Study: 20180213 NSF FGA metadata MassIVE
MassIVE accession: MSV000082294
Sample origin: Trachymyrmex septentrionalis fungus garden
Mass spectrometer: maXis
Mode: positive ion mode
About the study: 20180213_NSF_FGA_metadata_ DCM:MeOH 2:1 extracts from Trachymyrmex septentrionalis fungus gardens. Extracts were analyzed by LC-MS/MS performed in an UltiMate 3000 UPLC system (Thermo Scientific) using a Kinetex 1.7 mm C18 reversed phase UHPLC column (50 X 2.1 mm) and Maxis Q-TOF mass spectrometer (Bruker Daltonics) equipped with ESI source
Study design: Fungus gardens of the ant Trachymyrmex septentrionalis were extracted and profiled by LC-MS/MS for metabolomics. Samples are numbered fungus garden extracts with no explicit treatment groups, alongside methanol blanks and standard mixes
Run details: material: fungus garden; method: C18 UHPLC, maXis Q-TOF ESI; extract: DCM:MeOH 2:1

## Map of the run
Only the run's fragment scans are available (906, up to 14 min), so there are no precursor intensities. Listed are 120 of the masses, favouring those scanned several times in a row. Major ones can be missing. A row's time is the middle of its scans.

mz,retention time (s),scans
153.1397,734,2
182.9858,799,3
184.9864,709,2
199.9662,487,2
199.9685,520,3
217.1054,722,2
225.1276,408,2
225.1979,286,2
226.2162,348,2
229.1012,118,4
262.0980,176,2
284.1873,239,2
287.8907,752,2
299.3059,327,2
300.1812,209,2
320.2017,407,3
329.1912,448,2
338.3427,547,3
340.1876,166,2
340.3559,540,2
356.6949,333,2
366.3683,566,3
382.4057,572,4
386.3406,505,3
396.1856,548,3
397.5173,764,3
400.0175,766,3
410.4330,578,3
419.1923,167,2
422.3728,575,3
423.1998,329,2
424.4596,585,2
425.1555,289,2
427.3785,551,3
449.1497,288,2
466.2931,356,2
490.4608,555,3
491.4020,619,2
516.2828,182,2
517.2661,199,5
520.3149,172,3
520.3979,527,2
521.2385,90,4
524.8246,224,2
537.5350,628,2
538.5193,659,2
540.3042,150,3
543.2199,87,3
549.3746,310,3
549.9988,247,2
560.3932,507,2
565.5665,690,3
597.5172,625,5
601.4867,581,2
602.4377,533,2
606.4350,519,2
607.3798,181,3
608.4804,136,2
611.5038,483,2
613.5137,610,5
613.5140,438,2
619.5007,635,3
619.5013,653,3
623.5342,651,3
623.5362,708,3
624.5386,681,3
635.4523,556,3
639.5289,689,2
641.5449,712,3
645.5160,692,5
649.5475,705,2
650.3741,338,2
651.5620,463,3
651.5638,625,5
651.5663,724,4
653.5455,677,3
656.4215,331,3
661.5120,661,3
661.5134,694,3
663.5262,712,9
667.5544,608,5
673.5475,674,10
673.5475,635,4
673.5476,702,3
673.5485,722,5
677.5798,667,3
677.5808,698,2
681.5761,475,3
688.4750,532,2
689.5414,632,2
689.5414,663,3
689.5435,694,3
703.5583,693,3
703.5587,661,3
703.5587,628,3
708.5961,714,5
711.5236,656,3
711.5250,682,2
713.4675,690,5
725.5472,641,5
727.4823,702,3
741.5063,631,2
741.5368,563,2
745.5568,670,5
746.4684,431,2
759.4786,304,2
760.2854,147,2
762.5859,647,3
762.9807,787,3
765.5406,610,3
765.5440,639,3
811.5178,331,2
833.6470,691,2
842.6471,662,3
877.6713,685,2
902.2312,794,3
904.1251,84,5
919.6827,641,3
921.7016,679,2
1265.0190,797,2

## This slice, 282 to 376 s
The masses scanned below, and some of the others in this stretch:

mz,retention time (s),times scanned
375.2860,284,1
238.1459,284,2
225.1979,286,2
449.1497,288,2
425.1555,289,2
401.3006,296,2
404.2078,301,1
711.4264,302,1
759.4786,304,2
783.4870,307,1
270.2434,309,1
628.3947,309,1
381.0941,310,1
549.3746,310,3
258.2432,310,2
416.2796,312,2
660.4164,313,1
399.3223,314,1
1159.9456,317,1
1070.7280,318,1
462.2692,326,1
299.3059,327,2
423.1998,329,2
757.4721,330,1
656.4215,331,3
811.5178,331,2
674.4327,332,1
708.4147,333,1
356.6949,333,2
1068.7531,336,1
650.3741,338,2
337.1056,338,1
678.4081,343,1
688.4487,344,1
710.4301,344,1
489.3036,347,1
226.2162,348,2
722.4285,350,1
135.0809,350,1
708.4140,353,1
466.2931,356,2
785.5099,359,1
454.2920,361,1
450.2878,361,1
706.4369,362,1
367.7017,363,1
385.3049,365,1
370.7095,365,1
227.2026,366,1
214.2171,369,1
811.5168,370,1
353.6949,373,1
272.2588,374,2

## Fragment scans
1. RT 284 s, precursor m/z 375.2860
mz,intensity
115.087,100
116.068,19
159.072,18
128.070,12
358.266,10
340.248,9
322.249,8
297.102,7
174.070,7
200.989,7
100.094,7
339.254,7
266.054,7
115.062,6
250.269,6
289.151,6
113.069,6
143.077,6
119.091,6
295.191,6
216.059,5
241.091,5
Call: Low-mass fragments fit 115.087 C5H11N2O+.

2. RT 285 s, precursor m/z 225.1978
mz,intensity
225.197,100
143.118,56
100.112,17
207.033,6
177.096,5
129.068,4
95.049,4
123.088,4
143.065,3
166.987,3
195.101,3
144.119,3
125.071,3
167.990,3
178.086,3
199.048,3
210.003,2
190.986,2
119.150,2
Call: [M+H]+ of C13H24N2O: Dicyclohexylurea, O=C(NC1CCCCC1)NC1CCCCC1. Estimated probability 0.91. Likely class: Organic carbonic acids and derivatives. A better scan would help confirm this.
Ranked candidates for C13H24N2O [M+H]+: Dicyclohexylurea, O=C(NC1CCCCC1)NC1CCCCC1 0.91; not listed 0.09
Assigned peaks: m/z 225.197 C13H25N2O+ (precursor); m/z 143.118 C7H15N2O+ loss of C6H10; m/z 125.071 C6H9N2O+; m/z 100.112 C6H14N+; m/z 95.049 C6H7O+

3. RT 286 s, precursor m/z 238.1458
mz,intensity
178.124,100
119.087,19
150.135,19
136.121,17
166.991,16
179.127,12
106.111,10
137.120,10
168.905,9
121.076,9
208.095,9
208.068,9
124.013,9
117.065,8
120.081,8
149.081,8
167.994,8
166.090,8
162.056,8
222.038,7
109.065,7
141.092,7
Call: Precursor loses C2H4O2 to 178.124. Low-mass fragments fit 141.092 C8H13O2+, 120.081 C8H10N+.

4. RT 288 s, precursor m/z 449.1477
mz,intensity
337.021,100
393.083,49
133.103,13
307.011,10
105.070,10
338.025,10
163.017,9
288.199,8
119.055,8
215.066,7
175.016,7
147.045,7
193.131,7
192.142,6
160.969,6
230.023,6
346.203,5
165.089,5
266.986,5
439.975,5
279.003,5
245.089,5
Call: Precursor loses C4H8 to 393.083. Low-mass fragments fit 105.070 C8H9+.

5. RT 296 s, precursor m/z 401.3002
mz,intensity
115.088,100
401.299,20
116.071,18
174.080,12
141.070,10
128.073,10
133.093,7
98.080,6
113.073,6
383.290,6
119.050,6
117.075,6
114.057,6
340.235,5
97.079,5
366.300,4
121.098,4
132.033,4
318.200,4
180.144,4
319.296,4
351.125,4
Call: Likely formula C21H40N2O5 ([M+H]+, ion C21H41N2O5+).

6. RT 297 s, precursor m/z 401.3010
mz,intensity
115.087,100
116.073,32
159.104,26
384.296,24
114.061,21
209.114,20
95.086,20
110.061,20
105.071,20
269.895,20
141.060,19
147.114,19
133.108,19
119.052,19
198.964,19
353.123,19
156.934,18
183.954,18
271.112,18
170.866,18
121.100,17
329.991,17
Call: Tentative composition C21H41N2O5+. A better scan would help confirm this. Some main peaks are unassigned, so the spectrum may be mixed.

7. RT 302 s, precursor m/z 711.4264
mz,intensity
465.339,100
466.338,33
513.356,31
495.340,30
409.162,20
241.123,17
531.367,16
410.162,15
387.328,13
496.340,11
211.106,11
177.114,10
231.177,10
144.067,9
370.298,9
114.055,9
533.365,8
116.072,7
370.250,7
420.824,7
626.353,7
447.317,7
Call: Precursor loses C6H12O6 to 531.367. Low-mass fragments fit 114.055 C5H8NO2+.

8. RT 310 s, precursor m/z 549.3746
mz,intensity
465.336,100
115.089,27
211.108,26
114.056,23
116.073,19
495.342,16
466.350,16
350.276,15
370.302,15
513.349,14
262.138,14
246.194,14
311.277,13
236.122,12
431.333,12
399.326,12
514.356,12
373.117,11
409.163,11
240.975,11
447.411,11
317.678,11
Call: Precursor loses 3 H2O to 495.342. Low-mass fragments fit 114.056 C5H8NO2+.

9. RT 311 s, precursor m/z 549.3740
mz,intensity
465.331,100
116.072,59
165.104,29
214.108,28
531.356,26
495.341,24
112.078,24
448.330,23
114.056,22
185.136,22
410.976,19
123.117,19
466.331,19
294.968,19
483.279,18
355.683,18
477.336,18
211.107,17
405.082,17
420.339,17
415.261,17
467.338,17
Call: Precursor loses 3 H2O to 495.341. Low-mass fragments fit 123.117 C9H15+, 116.072 C5H10NO2+.

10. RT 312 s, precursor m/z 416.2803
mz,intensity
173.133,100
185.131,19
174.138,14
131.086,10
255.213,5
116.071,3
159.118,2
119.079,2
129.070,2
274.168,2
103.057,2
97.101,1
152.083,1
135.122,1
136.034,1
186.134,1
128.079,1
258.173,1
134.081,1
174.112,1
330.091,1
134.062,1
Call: Ion formula C25H38NO4+; adduct and structure open. Estimated probability 0.92.
Assigned peaks: m/z 185.131 C14H17+; m/z 173.133 C13H17+; m/z 131.086 C10H11+

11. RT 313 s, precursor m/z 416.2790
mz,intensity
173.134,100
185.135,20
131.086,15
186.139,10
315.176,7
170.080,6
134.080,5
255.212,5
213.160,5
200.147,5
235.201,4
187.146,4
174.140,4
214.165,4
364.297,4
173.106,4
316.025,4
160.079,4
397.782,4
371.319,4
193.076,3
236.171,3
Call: Tentative composition C25H38NO4+.

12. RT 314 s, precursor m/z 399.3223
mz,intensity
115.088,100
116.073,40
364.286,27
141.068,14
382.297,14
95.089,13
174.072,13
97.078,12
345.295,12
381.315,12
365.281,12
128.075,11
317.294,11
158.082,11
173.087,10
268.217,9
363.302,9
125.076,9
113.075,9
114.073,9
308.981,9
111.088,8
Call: Precursor loses NH3 to 382.297, H2O + NH3 to 364.286. Low-mass fragments fit 115.088 C5H11N2O+.

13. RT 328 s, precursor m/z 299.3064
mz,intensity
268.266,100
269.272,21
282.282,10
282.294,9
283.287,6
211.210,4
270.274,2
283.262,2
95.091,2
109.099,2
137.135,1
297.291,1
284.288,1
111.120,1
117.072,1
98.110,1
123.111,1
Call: Ion formula C18H39N2O+; adduct and structure open. A better scan would help confirm this.

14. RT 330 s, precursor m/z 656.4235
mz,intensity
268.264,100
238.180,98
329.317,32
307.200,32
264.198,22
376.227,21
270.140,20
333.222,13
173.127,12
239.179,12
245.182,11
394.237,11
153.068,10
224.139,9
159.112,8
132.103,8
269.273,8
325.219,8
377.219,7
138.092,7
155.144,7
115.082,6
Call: Likely formula C32H57N5O9 ([M+H]+, ion C32H58N5O9+). A better scan would help confirm this. Estimated probability 0.74.
Ranked candidates for C32H57N5O9 [M+H]+: Stephensiolide G, CCCCCCCCCCCC(=O)NC1C(=O)NC(CO)C(=O)NC(CO)C(=O)NC(C(C)C)C(=O)NC(C(C)C)C(=O)OC1C 0.27; not listed 0.73
Assigned peaks: m/z 333.222 C24H29O+; m/z 329.317 C19H41N2O2+; m/z 325.219 C15H33O7+; m/z 307.200 C17H27N2O3+; m/z 270.140 C7H20N5O6+; m/z 268.264 C17H34NO+; m/z 239.179 C18H23+; m/z 238.180 C14H24NO2+; m/z 224.139 C11H18N3O2+; m/z 173.127 C8H17N2O2+; m/z 159.112 C7H15N2O2+; m/z 155.144 C10H19O+; m/z 138.092 C8H12NO+

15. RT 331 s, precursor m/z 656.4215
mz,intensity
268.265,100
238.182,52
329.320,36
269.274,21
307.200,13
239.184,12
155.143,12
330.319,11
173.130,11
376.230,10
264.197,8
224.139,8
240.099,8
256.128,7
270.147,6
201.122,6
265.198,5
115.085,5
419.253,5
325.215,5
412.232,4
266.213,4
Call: Likely formula C32H57N5O9 ([M+H]+, ion C32H58N5O9+). A better scan would help confirm this. Estimated probability 0.75.
Ranked candidates for C32H57N5O9 [M+H]+: Stephensiolide G, CCCCCCCCCCCC(=O)NC1C(=O)NC(CO)C(=O)NC(CO)C(=O)NC(C(C)C)C(=O)NC(C(C)C)C(=O)OC1C 0.27; not listed 0.73
Assigned peaks: m/z 419.253 C23H35N2O5+; m/z 412.232 C21H34NO7+; m/z 329.320 C24H41+; m/z 325.215 C22H29O2+; m/z 307.200 C17H27N2O3+; m/z 268.265 C17H34NO+; m/z 264.197 C16H26NO2+; m/z 256.128 C11H18N3O4+; m/z 224.139 C11H18N3O2+; m/z 201.122 C9H17N2O3+; m/z 155.143 C10H19O+; m/z 115.085 C5H11N2O+

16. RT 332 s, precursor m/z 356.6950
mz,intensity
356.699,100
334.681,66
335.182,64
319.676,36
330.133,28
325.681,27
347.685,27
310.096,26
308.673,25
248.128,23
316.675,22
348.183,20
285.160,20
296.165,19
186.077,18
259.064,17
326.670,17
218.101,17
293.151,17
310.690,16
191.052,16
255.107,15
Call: Precursor loses CH2O2 to 310.690.

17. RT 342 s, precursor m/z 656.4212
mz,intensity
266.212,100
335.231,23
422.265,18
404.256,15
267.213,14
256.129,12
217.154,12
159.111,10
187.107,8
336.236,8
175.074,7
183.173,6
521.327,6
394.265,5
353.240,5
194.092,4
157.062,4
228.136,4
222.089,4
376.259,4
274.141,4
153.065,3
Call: Tentatively Stephensiolide G, CCCCCCCCCCCC(=O)NC1C(=O)NC(CO)C(=O)NC(CO)C(=O)NC(C(C)C)C(=O)NC(C(C)C)C(=O)OC1C or a related isomer (C32H57N5O9, [M+H]+). Estimated probability 0.51.
Ranked candidates for C32H57N5O9 [M+H]+: Stephensiolide G, CCCCCCCCCCCC(=O)NC1C(=O)NC(CO)C(=O)NC(CO)C(=O)NC(C(C)C)C(=O)NC(C(C)C)C(=O)OC1C 0.37; not listed 0.63
Assigned peaks: m/z 422.265 C22H36N3O5+; m/z 404.256 C22H34N3O4+; m/z 394.265 C16H36N5O6+; m/z 335.231 C19H31N2O3+; m/z 266.212 C16H28NO2+; m/z 256.129 C11H18N3O4+; m/z 217.154 C10H21N2O3+; m/z 194.092 C9H12N3O2+; m/z 187.107 C8H15N2O3+; m/z 183.173 C12H23O+; m/z 157.062 C6H9N2O3+

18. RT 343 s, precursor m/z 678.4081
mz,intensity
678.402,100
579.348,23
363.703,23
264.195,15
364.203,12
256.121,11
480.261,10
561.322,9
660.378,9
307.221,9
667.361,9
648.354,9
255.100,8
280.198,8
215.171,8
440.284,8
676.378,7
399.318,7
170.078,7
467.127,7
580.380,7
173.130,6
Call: Likely formula C32H57N5O9 ([M+Na]+, ion C32H57N5NaO9+). This ion alone may not settle the call. Estimated probability 0.71.
Assigned peaks: m/z 678.402 C32H57N5NaO9+ (precursor); m/z 648.354 C30H51N5NaO9+ loss of C2H6; m/z 561.322 C27H46N4NaO7+; m/z 307.221 C14H31N2O5+; m/z 264.195 C16H26NO2+; m/z 170.078 C6H13NNaO3+

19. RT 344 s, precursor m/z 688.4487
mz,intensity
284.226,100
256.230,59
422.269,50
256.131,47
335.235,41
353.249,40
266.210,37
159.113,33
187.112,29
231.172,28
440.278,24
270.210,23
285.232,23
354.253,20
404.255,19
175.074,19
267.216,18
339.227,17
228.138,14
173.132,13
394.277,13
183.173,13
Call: Low-mass fragments fit 173.132 C13H17+.

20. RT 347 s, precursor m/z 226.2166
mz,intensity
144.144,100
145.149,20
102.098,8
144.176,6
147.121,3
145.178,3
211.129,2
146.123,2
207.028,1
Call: Tentative composition C14H28NO+. A better scan would help confirm this. Some main peaks are unassigned, so the spectrum may be mixed.

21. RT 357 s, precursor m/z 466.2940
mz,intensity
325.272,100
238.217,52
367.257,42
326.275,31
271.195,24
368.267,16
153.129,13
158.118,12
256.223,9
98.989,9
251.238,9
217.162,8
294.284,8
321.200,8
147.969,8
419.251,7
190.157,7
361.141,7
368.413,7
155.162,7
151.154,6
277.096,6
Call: Lipid: LPE 17:1 (C22H44NO7P, [M+H]+).
Assigned peaks: m/z 367.257 C18H40O5P+ loss of C4H5NO2; m/z 325.272 C20H37O3+; m/z 251.238 C17H31O+; m/z 238.217 C15H28NO+; m/z 158.118 C8H16NO2+

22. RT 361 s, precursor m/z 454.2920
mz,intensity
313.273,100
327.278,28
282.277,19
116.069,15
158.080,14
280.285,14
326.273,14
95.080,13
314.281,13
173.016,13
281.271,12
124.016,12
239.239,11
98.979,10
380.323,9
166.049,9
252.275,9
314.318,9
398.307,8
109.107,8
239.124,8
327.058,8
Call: LPE 16:0, C21H44NO7P, [M+H]+; lysophosphatidylethanolamine by its class-specific fragments.
Assigned peaks: m/z 313.273 C19H37O3+; m/z 282.277 C18H36NO+; m/z 166.049 C8H8NO3+; m/z 158.080 C7H12NO3+; m/z 124.016 C2H7NO3P+; m/z 116.069 C5H10NO2+

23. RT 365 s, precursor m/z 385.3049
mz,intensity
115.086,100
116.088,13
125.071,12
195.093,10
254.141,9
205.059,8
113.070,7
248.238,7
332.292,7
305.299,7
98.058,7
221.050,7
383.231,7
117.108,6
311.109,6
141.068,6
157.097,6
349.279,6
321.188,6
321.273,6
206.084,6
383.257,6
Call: Ranked ion formulas (unconfirmed): C21H41N2O4+ 0.40. Low-mass fragments fit 115.086 C5H11N2O+.

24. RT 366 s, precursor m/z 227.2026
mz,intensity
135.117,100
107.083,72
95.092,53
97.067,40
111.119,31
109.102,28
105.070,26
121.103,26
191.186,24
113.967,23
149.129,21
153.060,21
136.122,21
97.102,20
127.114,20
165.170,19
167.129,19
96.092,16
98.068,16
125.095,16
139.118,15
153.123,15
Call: Low-mass fragments fit 109.102 C8H13+, 97.102 C7H13+.

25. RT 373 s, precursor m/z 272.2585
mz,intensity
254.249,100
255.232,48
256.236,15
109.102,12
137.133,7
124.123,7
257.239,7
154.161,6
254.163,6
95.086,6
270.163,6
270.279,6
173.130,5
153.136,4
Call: Likely formula C16H33NO2 ([M+H]+, ion C16H34NO2+). Estimated probability 0.95.
Assigned peaks: m/z 255.232 C16H31O2+ loss of NH3; m/z 254.249 C16H32NO+ loss of H2O; m/z 137.133 C10H17+; m/z 109.102 C8H13+; m/z 95.086 C7H11+

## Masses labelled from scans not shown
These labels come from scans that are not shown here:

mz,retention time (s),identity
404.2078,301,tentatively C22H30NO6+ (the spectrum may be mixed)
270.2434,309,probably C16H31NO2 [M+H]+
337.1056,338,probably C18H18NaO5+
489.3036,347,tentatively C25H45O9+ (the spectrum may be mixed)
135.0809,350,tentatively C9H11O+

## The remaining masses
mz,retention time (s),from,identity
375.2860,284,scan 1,unknown
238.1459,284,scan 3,unknown
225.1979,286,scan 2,"likely Dicyclohexylurea, C13H24N2O [M+H]+, usually a lab contaminant"
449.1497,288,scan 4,unknown
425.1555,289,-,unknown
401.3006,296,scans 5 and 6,probably C21H40N2O5 [M+H]+
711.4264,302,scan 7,unknown
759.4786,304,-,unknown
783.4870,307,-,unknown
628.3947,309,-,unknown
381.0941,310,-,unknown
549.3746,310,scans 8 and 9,unknown
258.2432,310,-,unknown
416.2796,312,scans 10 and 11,C25H38NO4+
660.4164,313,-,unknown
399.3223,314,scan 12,unknown
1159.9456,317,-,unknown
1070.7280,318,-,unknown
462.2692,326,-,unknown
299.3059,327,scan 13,probably C18H39N2O+
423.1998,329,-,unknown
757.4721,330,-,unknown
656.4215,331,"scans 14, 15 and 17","tentatively Stephensiolide G or an isomer, C32H57N5O9 [M+H]+"
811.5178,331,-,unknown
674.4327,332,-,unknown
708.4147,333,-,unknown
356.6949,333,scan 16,unknown
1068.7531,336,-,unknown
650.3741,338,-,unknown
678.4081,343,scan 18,probably C32H57N5O9 [M+Na]+
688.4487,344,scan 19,unknown
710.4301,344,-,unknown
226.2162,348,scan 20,tentatively C14H28NO+ (the spectrum may be mixed)
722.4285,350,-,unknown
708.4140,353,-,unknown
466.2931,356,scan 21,"LPE 17:1, C22H44NO7P [M+H]+"
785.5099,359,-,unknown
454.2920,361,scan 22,"LPE 16:0, C21H44NO7P [M+H]+"
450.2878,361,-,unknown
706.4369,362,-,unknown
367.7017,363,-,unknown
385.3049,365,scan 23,unknown
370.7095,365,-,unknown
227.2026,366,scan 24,unknown
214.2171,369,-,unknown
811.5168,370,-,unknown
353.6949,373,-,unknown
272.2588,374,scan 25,probably C16H33NO2 [M+H]+